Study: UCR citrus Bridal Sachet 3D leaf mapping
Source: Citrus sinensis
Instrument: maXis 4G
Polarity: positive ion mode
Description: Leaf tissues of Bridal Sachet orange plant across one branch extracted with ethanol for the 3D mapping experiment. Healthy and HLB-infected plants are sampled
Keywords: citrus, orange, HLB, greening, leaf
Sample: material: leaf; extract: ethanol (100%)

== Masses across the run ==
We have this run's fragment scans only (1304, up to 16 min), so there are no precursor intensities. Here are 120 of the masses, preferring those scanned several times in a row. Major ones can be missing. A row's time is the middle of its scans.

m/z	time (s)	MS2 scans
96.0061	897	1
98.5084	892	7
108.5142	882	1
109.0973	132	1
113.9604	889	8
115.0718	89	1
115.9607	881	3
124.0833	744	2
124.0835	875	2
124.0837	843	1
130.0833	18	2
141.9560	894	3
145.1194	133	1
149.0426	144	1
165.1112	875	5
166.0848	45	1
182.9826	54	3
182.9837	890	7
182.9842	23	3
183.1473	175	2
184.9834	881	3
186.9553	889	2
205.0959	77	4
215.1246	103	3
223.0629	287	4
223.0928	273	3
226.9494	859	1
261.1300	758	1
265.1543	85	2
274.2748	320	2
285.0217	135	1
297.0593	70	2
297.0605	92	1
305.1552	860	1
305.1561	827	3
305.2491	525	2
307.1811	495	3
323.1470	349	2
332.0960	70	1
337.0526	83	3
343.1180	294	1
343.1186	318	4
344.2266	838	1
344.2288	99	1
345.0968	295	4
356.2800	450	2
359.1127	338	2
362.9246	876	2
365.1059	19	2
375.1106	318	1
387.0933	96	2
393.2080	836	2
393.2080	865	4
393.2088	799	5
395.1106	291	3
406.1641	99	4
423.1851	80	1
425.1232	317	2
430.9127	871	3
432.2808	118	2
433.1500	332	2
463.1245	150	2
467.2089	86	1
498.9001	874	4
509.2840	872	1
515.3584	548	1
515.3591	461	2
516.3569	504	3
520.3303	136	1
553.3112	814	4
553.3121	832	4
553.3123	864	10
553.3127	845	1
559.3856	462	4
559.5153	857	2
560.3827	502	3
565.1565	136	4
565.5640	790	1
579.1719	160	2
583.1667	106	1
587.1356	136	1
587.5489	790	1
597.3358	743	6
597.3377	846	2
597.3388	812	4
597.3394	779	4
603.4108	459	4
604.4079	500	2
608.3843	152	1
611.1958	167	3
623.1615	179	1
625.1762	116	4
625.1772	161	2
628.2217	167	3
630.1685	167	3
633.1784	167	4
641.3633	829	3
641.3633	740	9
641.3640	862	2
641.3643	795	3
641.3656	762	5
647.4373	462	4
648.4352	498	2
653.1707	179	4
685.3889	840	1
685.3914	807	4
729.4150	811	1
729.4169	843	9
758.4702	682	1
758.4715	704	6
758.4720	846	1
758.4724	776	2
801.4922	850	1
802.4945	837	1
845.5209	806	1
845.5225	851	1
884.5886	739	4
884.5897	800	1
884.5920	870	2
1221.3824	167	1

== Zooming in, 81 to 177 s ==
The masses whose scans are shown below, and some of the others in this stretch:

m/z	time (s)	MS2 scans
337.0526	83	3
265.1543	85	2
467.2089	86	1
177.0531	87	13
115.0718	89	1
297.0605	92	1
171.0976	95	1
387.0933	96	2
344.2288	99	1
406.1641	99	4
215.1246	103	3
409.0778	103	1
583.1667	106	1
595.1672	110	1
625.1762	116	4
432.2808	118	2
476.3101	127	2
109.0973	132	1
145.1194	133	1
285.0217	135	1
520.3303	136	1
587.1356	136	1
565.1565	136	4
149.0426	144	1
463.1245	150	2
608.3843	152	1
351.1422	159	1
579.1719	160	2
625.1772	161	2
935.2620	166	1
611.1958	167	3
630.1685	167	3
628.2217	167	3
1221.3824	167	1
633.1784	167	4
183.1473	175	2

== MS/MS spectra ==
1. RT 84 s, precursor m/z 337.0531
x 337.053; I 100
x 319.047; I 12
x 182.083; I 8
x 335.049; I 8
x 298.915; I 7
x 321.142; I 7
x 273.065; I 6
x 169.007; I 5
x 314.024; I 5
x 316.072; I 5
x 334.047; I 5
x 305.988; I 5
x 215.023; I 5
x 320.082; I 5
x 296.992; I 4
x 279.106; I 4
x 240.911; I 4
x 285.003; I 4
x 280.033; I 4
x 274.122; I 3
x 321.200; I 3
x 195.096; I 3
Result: Composition C13H14NaO9+; not identified further. Another ion of the same compound would help confirm this.

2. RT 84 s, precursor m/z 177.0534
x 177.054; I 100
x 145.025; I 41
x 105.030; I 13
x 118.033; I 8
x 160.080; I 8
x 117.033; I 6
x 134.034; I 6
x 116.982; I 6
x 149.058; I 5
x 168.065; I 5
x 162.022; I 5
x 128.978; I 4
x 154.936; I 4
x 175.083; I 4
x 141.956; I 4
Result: Composition C10H9O3+; not identified further. A better scan would help confirm this.

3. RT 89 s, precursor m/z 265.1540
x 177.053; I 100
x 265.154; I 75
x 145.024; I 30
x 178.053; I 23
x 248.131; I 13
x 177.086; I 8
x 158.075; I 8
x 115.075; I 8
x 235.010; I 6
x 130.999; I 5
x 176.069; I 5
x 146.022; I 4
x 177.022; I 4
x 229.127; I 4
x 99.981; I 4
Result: [M+H]+ of C14H20N2O3, probably Feruloylputrescine, COc1cc(C=CC(=O)NCCCCN)ccc1O. A better scan would help confirm this.
Ranked candidates for C14H20N2O3 [M+H]+: Feruloylputrescine, COc1cc(C=CC(=O)NCCCCN)ccc1O, p=0.72; COc1ccc(C=CC(=O)NCCCCN)cc1O, p=0.06; something else, p=0.22
Peak assignments: 115.075 = C6H11O2+; 176.069 = C10H10NO2+ (loss of C4H11NO); 177.053 = C10H9O3+ feruloyl acylium; 265.154 = C14H21N2O3+ (precursor)

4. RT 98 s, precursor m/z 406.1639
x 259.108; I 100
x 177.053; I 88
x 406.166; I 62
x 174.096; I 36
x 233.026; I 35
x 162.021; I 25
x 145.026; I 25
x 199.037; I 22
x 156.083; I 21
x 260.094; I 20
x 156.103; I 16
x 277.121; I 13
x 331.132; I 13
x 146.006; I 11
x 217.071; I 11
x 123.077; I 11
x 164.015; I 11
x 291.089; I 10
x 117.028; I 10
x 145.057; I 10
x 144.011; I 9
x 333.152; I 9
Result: Best ion formula, uncertain: C24H24NO5+. A better scan would help confirm this.

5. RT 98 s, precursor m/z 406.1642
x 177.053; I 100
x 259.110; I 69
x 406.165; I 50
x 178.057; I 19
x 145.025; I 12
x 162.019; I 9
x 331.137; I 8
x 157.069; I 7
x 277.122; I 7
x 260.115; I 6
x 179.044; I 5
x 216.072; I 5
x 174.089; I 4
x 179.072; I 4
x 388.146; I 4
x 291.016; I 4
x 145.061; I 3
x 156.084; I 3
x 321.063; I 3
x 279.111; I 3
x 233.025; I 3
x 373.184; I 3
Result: Best ion formula, uncertain: C24H24NO5+. A better scan would help confirm this.
Peak assignments: 174.089 = C11H12NO+; 177.053 = C10H9O3+; 259.110 = C19H15O+; 277.122 = C19H17O2+; 406.165 = C24H24NO5+ (precursor)

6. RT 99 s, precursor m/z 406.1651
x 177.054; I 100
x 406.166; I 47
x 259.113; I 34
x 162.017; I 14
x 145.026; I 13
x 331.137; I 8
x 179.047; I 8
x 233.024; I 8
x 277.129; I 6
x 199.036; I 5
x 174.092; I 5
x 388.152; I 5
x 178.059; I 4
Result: Best ion formula, uncertain: C24H24NO5+. A better scan would help confirm this.
Peak assignments: 177.054 = C10H9O3+; 179.047 = C13H7O+; 259.113 = C19H15O+; 388.152 = C24H22NO4+ (loss of H2O); 406.166 = C24H24NO5+ (precursor)

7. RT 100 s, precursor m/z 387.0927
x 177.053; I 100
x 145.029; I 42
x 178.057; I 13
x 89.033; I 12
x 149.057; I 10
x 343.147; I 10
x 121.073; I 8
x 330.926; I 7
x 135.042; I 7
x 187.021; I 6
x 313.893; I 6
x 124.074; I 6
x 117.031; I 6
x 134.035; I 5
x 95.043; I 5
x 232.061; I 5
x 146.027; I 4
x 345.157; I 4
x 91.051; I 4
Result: C16H19O11+; most likely C16H18O11 as [M+H]+. No structure assigned. A better scan would help confirm this.
Ranked candidates for C16H18O11 [M+H]+: O-Feruloylgalactaric acid, COc1cc(C=CC(=O)OC(C(=O)O)C(O)C(O)C(O)C(=O)O)ccc1O, p=0.26; something else, p=0.74
Peak assignments: 135.042 = C8H7O2+; 145.029 = C9H5O2+; 177.053 = C10H9O3+

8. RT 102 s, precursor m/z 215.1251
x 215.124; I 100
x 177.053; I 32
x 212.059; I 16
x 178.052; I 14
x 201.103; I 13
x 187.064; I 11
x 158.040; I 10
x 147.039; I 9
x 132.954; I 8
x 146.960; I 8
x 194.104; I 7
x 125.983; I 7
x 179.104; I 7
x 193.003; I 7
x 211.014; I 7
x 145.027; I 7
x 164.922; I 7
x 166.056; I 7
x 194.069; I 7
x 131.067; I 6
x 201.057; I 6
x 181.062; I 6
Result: Composition C9H20NaO4+; not identified further. Another ion of the same compound would help confirm this.

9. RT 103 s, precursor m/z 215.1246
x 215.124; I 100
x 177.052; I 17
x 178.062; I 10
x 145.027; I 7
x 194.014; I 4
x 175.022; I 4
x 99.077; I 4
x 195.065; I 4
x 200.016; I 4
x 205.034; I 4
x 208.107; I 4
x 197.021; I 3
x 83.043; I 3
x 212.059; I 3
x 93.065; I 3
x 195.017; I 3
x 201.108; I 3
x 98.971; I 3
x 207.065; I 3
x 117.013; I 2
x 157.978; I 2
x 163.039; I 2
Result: Composition C9H20NaO4+; not identified further. Another ion of the same compound would help confirm this.

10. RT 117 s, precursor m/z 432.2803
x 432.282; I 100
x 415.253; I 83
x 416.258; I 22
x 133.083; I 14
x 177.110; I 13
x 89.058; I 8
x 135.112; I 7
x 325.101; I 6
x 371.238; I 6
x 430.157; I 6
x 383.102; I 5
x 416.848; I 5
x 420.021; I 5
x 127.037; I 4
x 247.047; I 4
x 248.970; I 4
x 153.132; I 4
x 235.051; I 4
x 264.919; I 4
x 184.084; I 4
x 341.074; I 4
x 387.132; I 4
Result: [M+NH4]+ of C18H38O10, probably Nonaethylene glycol, OCCOCCOCCOCCOCCOCCOCCOCCOCCO. A better scan would help confirm this.
Ranked candidates for C18H38O10 [M+NH4]+: Nonaethylene glycol, OCCOCCOCCOCCOCCOCCOCCOCCOCCO, p=0.81; something else, p=0.19
Peak assignments: 89.058 = C4H9O2+ (*CCOCCO); 177.110 = C8H17O4+ (*CCOCCOCCOCCO); 415.253 = C18H39O10+ (loss of NH3); 432.282 = C18H42NO10+ (precursor)

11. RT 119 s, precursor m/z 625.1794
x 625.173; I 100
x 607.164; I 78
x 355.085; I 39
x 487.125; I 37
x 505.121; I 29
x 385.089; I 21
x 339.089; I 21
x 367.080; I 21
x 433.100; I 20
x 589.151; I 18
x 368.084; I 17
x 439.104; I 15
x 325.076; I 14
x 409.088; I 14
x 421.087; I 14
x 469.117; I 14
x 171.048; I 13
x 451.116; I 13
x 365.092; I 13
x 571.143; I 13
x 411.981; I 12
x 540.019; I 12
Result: Best ion formula, uncertain: C28H33O16+.
Peak assignments: 171.048 = C4H11O7+; 325.076 = C11H17O11+; 339.089 = C12H19O11+; 355.085 = C12H19O12+; 365.092 = C10H21O14+; 367.080 = C20H15O7+; 385.089 = C20H17O8+; 433.100 = C17H21O13+; 439.104 = C16H23O14+; 469.117 = C17H25O15+; 505.121 = C20H25O15+; 571.143 = C28H27O13+ (loss of 3 H2O); 589.151 = C28H29O14+ (loss of 2 H2O); 607.164 = C28H31O15+ (loss of H2O); 625.173 = C28H33O16+ (precursor)

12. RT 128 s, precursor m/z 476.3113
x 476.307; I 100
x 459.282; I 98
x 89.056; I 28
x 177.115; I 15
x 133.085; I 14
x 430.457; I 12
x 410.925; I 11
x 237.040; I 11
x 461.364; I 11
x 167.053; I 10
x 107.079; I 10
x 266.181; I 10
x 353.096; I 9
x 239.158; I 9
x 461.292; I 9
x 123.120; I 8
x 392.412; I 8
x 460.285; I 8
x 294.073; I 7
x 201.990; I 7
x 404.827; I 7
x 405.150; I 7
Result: Precursor loses NH3 to 459.282. Tentative formulas, best first: C24H47NO6P+, score 0.47. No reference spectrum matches.

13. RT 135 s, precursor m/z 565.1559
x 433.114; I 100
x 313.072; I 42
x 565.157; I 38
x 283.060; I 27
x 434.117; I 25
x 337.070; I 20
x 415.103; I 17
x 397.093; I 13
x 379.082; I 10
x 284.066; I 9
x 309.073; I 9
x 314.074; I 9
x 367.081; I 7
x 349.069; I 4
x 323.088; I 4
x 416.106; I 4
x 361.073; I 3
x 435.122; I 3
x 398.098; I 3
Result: C26H29O14+; most likely C26H28O14 as [M+H]+. No structure assigned. Class: Flavonoids.
Ranked candidates for C26H28O14 [M+H]+: Isovitexin 2''-O-arabinoside, O=c1cc(-c2ccc(O)cc2)oc2cc(O)c(C3OC(CO)C(O)C(O)C3OC3OCC(O)C(O)C3O)c(O)c12, p=0.10; O=c1cc(-c2ccc(O)cc2)oc2c(C3OC(CO)C(O)C(O)C3OC3OCC(O)C(O)C3O)c(O)cc(O)c12, p=0.06; O=c1cc(-c2ccc(O)cc2)oc2c(C3OC(CO)C(O)C(O)C3OC3OC(CO)C(O)C3O)c(O)cc(O)c12, p=0.04; something else, p=0.80
Peak assignments: 283.060 = C16H11O5+; 309.073 = C18H13O5+; 313.072 = C17H13O6+; 323.088 = C19H15O5+; 337.070 = C19H13O6+; 367.081 = C20H15O7+; 379.082 = C14H19O12+; 433.114 = C21H21O10+; 565.157 = C26H29O14+ (precursor)

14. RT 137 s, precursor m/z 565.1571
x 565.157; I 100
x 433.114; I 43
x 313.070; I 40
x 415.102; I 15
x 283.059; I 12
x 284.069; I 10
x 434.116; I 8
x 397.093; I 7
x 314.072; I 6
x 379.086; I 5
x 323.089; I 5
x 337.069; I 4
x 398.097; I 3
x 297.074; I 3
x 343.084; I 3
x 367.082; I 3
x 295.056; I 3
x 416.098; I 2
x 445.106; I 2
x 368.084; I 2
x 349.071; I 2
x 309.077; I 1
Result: C26H29O14+; most likely C26H28O14 as [M+H]+. No structure assigned.
Ranked candidates for C26H28O14 [M+H]+: Isovitexin 2''-O-arabinoside, O=c1cc(-c2ccc(O)cc2)oc2cc(O)c(C3OC(CO)C(O)C(O)C3OC3OCC(O)C(O)C3O)c(O)c12, p=0.10; O=c1cc(-c2ccc(O)cc2)oc2c(C3OC(CO)C(O)C(O)C3OC3OCC(O)C(O)C3O)c(O)cc(O)c12, p=0.06; O=c1cc(-c2ccc(O)cc2)oc2c(C3OC(CO)C(O)C(O)C3OC3OC(CO)C(O)C3O)c(O)cc(O)c12, p=0.04; something else, p=0.80
Peak assignments: 283.059 = C16H11O5+; 297.074 = C17H13O5+; 313.070 = C17H13O6+; 323.089 = C19H15O5+; 337.069 = C19H13O6+; 343.084 = C11H19O12+; 367.082 = C20H15O7+; 379.086 = C14H19O12+; 415.102 = C21H19O9+; 433.114 = C21H21O10+; 565.157 = C26H29O14+ (precursor)

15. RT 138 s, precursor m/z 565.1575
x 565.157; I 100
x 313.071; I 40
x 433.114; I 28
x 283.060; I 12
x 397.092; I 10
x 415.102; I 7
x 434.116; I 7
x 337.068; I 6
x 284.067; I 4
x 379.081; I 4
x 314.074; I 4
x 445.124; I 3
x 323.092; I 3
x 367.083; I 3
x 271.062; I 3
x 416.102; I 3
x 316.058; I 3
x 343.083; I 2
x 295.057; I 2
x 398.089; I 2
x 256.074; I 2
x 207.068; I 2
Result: C26H29O14+; most likely C26H28O14 as [M+H]+. No structure assigned.
Ranked candidates for C26H28O14 [M+H]+: Isovitexin 2''-O-arabinoside, O=c1cc(-c2ccc(O)cc2)oc2cc(O)c(C3OC(CO)C(O)C(O)C3OC3OCC(O)C(O)C3O)c(O)c12, p=0.10; O=c1cc(-c2ccc(O)cc2)oc2c(C3OC(CO)C(O)C(O)C3OC3OCC(O)C(O)C3O)c(O)cc(O)c12, p=0.06; O=c1cc(-c2ccc(O)cc2)oc2c(C3OC(CO)C(O)C(O)C3OC3OC(CO)C(O)C3O)c(O)cc(O)c12, p=0.04; something else, p=0.80
Peak assignments: 283.060 = C16H11O5+; 295.057 = C17H11O5+; 313.071 = C17H13O6+; 323.092 = C19H15O5+; 337.068 = C19H13O6+; 343.083 = C11H19O12+; 397.092 = C21H17O8+; 415.102 = C21H19O9+; 433.114 = C21H21O10+; 565.157 = C26H29O14+ (precursor)

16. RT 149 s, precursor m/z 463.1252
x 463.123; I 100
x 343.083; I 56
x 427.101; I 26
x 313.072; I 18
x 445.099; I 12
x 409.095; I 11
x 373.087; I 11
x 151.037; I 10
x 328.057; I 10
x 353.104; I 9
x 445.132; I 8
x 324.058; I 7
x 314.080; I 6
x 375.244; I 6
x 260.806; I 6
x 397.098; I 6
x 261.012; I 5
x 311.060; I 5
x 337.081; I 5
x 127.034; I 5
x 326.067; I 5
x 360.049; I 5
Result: Best ion formula, uncertain: C22H23O11+.
Peak assignments: 151.037 = C8H7O3+; 311.060 = C10H15O11+; 313.072 = C17H13O6+; 343.083 = C18H15O7+; 373.087 = C19H17O8+ (loss of C3H6O3); 427.101 = C22H19O9+ (loss of 2 H2O); 463.123 = C22H23O11+ (precursor)

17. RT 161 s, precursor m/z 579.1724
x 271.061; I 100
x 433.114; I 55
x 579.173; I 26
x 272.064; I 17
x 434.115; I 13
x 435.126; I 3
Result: Tentatively Isorhoifolin, CC1OC(OCC2OC(Oc3cc(O)c4c(=O)cc(-c5ccc(O)cc5)oc4c3)C(O)C(O)C2O)C(O)C(O)C1O or a related isomer (C27H30O14, [M+H]+).
Peak assignments: 271.061 = C15H11O5+; 433.114 = C21H21O10+; 579.173 = C27H31O14+ (precursor)

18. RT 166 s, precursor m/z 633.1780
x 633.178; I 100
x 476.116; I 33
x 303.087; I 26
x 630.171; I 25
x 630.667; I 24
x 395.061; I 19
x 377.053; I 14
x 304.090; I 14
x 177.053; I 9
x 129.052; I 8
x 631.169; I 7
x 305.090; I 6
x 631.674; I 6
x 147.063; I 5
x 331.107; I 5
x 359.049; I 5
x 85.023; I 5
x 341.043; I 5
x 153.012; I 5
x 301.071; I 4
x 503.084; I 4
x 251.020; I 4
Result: Likely COc1cc(C2CC(=O)c3c(O)cc(OC4OC(CO)C(O)C(O)C4OC4OC(C)C(O)C(O)C4O)cc3O2)ccc1O or a close isomer (C28H34O15, [M+Na]+).
Peak assignments: 129.052 = C4H10NaO3+; 147.063 = C6H11O4+; 251.020 = C11H7O7+; 301.071 = C16H13O6+; 303.087 = C16H15O6+; 395.061 = C17H15O11+; 633.178 = C28H34NaO15+ (precursor)

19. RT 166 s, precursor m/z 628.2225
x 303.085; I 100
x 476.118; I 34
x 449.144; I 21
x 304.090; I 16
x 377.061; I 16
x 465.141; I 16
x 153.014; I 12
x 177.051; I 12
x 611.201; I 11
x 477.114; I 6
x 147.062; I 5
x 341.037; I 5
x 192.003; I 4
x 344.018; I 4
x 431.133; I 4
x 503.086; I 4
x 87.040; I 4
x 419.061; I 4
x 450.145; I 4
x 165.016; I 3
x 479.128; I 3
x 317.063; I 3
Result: Comes out with scan 18, and the two masses fit one molecule, C28H34O15, as [M+Na]+ there and [M+NH4]+ here. Without that clue: Hesperidin, COc1ccc(C2CC(=O)c3c(O)cc(OC4OC(COC5OC(C)C(O)C(O)C5O)C(O)C(O)C4O)cc3O2)cc1O or a close isomer (C28H34O15, [M+NH4]+). A better scan would help confirm this.
Ranked candidates for C28H34O15 [M+NH4]+: Hesperidin, COc1ccc(C2CC(=O)c3c(O)cc(OC4OC(COC5OC(C)C(O)C(O)C5O)C(O)C(O)C4O)cc3O2)cc1O, p=0.35; Neohesperidin, COc1ccc(C2CC(=O)c3c(O)cc(OC4OC(CO)C(O)C(O)C4OC4OC(C)C(O)C(O)C4O)cc3O2)cc1O, p=0.08; COc1ccc(C2CC(=O)c3c(O)cc(OC4OC(CO)C(OC5OC(C)C(O)C(O)C5O)C(O)C4O)cc3O2)cc1O, p=0.06; something else, p=0.51
Peak assignments: 303.085 = C16H15O6+; 449.144 = C22H25O10+

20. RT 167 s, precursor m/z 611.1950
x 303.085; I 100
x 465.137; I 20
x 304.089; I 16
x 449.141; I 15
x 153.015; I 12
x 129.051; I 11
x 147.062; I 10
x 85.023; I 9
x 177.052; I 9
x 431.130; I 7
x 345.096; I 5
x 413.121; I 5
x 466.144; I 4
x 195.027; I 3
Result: Elutes with scan 18, and the two masses fit one molecule, C28H34O15, as [M+Na]+ there and [M+H]+ here. From this scan alone: Neutral formula C28H34O15 ([M+H]+); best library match Hesperidin, SMILES COc1ccc(C2CC(=O)c3c(O)cc(OC4OC(COC5OC(C)C(O)C(O)C5O)C(O)C(O)C4O)cc3O2)cc1O. Ambiguous: 7-[(2-O-alpha-L-Rhamnopyranosyl-beta-D-glucopyranosyl)oxy]-4',5-dihydroxy-3'-methoxyflavanone (COc1cc(C2CC(=O)c3c(O)cc(OC4OC(CO)C(O)C(O)C4OC4OC(C)C(O)C(O)C4O)cc3O2)ccc1O) fits too.
Peak assignments: 195.027 = C9H7O5+; 303.085 = C16H15O6+; 345.096 = C18H17O7+; 413.121 = C22H21O8+; 431.130 = C22H23O9+; 449.141 = C22H25O10+; 465.137 = C22H25O11+

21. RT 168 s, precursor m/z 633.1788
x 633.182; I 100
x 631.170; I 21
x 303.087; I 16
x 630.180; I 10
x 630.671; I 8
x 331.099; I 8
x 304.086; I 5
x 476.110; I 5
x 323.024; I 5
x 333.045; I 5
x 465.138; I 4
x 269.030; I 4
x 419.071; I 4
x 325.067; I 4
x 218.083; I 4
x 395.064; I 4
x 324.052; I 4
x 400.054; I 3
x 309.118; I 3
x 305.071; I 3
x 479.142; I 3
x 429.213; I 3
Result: Best ion formula, uncertain: C28H34NaO15+.
Ranked candidates for C28H34O15 [M+Na]+: Hesperidin, COc1ccc(C2CC(=O)c3c(O)cc(OC4OC(COC5OC(C)C(O)C(O)C5O)C(O)C(O)C4O)cc3O2)cc1O, p=0.07; COc1ccc(C2CC(=O)c3c(O)cc(OC4OC(CO)C(OC5OC(C)C(O)C(O)C5O)C(O)C4O)cc3O2)cc1O, p=0.03; COc1ccc(C2CC(=O)c3c(O)cc(OC4OCC(O)(COC5OC(C)C(O)C(O)C5O)C(O)C4O)cc3O2)cc1O, p=0.03; something else, p=0.87
Peak assignments: 269.030 = C11H9O8+; 303.087 = C16H15O6+; 305.071 = C8H17O12+; 309.118 = C12H21O9+; 633.182 = C28H34NaO15+ (precursor)

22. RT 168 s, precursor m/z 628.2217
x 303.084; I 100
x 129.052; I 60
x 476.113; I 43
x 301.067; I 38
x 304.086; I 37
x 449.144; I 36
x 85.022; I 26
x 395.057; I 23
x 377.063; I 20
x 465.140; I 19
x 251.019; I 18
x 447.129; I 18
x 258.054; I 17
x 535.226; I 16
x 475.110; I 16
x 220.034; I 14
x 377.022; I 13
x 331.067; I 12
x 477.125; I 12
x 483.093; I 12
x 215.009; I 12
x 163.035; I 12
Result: Comes out with scan 18, and together they fit one molecule, C28H34O15, as [M+Na]+ there and [M+NH4]+ here. That would make the ion C28H38NO15+.
Peak assignments: 251.019 = C11H7O7+; 301.067 = C16H13O6+; 303.084 = C16H15O6+; 331.067 = C13H15O10+; 395.057 = C17H15O11+; 475.110 = C19H23O14+; 477.125 = C19H25O14+

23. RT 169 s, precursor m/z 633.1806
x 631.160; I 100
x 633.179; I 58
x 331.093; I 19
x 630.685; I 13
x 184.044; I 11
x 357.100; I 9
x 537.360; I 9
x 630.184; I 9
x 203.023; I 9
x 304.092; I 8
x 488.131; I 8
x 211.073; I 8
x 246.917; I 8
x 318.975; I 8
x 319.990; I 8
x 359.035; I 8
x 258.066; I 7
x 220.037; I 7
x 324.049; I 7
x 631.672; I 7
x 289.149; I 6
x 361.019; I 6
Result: Best ion formula, uncertain: C28H34NaO15+.

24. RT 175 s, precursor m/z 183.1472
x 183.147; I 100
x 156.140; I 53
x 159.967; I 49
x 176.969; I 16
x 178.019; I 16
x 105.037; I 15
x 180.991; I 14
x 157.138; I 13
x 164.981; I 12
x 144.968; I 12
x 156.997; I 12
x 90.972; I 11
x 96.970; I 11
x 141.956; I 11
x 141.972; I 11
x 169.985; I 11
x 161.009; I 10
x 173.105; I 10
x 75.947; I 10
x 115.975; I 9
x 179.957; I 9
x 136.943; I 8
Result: Composition C10H19N2O+; not identified further. A better scan would help confirm this. Much of the strong signal is not assigned to this ion.

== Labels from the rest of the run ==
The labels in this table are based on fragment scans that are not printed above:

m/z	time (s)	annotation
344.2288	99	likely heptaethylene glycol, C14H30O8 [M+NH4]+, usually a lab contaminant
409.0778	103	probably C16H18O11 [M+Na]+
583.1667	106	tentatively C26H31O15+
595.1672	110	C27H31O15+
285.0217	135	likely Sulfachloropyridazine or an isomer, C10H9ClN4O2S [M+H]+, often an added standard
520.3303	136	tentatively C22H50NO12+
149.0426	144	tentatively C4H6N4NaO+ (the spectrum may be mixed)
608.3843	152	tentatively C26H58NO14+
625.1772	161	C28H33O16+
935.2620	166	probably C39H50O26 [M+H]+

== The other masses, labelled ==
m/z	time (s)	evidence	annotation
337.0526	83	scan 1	probably C13H14NaO9+
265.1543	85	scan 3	likely Feruloylputrescine, C14H20N2O3 [M+H]+
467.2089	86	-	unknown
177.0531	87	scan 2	probably C10H9O3+
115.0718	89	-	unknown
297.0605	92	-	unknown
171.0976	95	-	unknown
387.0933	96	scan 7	probably C16H18O11 [M+H]+
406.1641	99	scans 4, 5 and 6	tentatively C24H24NO5+
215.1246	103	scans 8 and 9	probably C9H20NaO4+
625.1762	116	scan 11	tentatively C28H33O16+
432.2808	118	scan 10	likely Nonaethylene glycol, C18H38O10 [M+NH4]+, usually a lab contaminant
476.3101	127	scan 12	unknown
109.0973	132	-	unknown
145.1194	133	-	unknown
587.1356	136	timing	probably [M+Na]+ of the molecule that gives 565.1565 (C26H28O14)
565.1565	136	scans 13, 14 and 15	probably C26H28O14 [M+H]+
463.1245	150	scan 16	tentatively C22H23O11+
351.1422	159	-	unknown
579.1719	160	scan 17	tentatively Isorhoifolin or an isomer, C27H30O14 [M+H]+
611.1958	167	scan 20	putatively Hesperidin or an isomer, C28H34O15 [M+H]+
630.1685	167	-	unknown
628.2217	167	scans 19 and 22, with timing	probably [M+NH4]+ of the molecule that gives 611.1958 (putatively Hesperidin or an isomer)
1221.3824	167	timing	probably [2M+H]+ of the molecule that gives 611.1958 (putatively Hesperidin or an isomer)
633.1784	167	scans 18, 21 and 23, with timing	likely COc1cc(C2CC(=O)c3c(O)cc(OC4OC(CO)C(O)C(O)C4OC4OC(C)C(O)C(O)C4O)cc3O2)ccc1O or an isomer, C28H34O15 [M+Na]+, though it may just be [M+Na]+ of the molecule that gives 611.1958 (putatively Hesperidin or an isomer)
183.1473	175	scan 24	probably C10H19N2O+ (the spectrum may be mixed)

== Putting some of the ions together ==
- At 136 s, 2 masses probably come from one molecule, C26H28O14: 565.1565 [M+H]+ and 587.1356 [M+Na]+.
- At 167 s, 3 masses probably come from one molecule, putatively Hesperidin or an isomer (C28H34O15): 611.1958 [M+H]+, 628.2217 [M+NH4]+ and 1221.3824 [2M+H]+.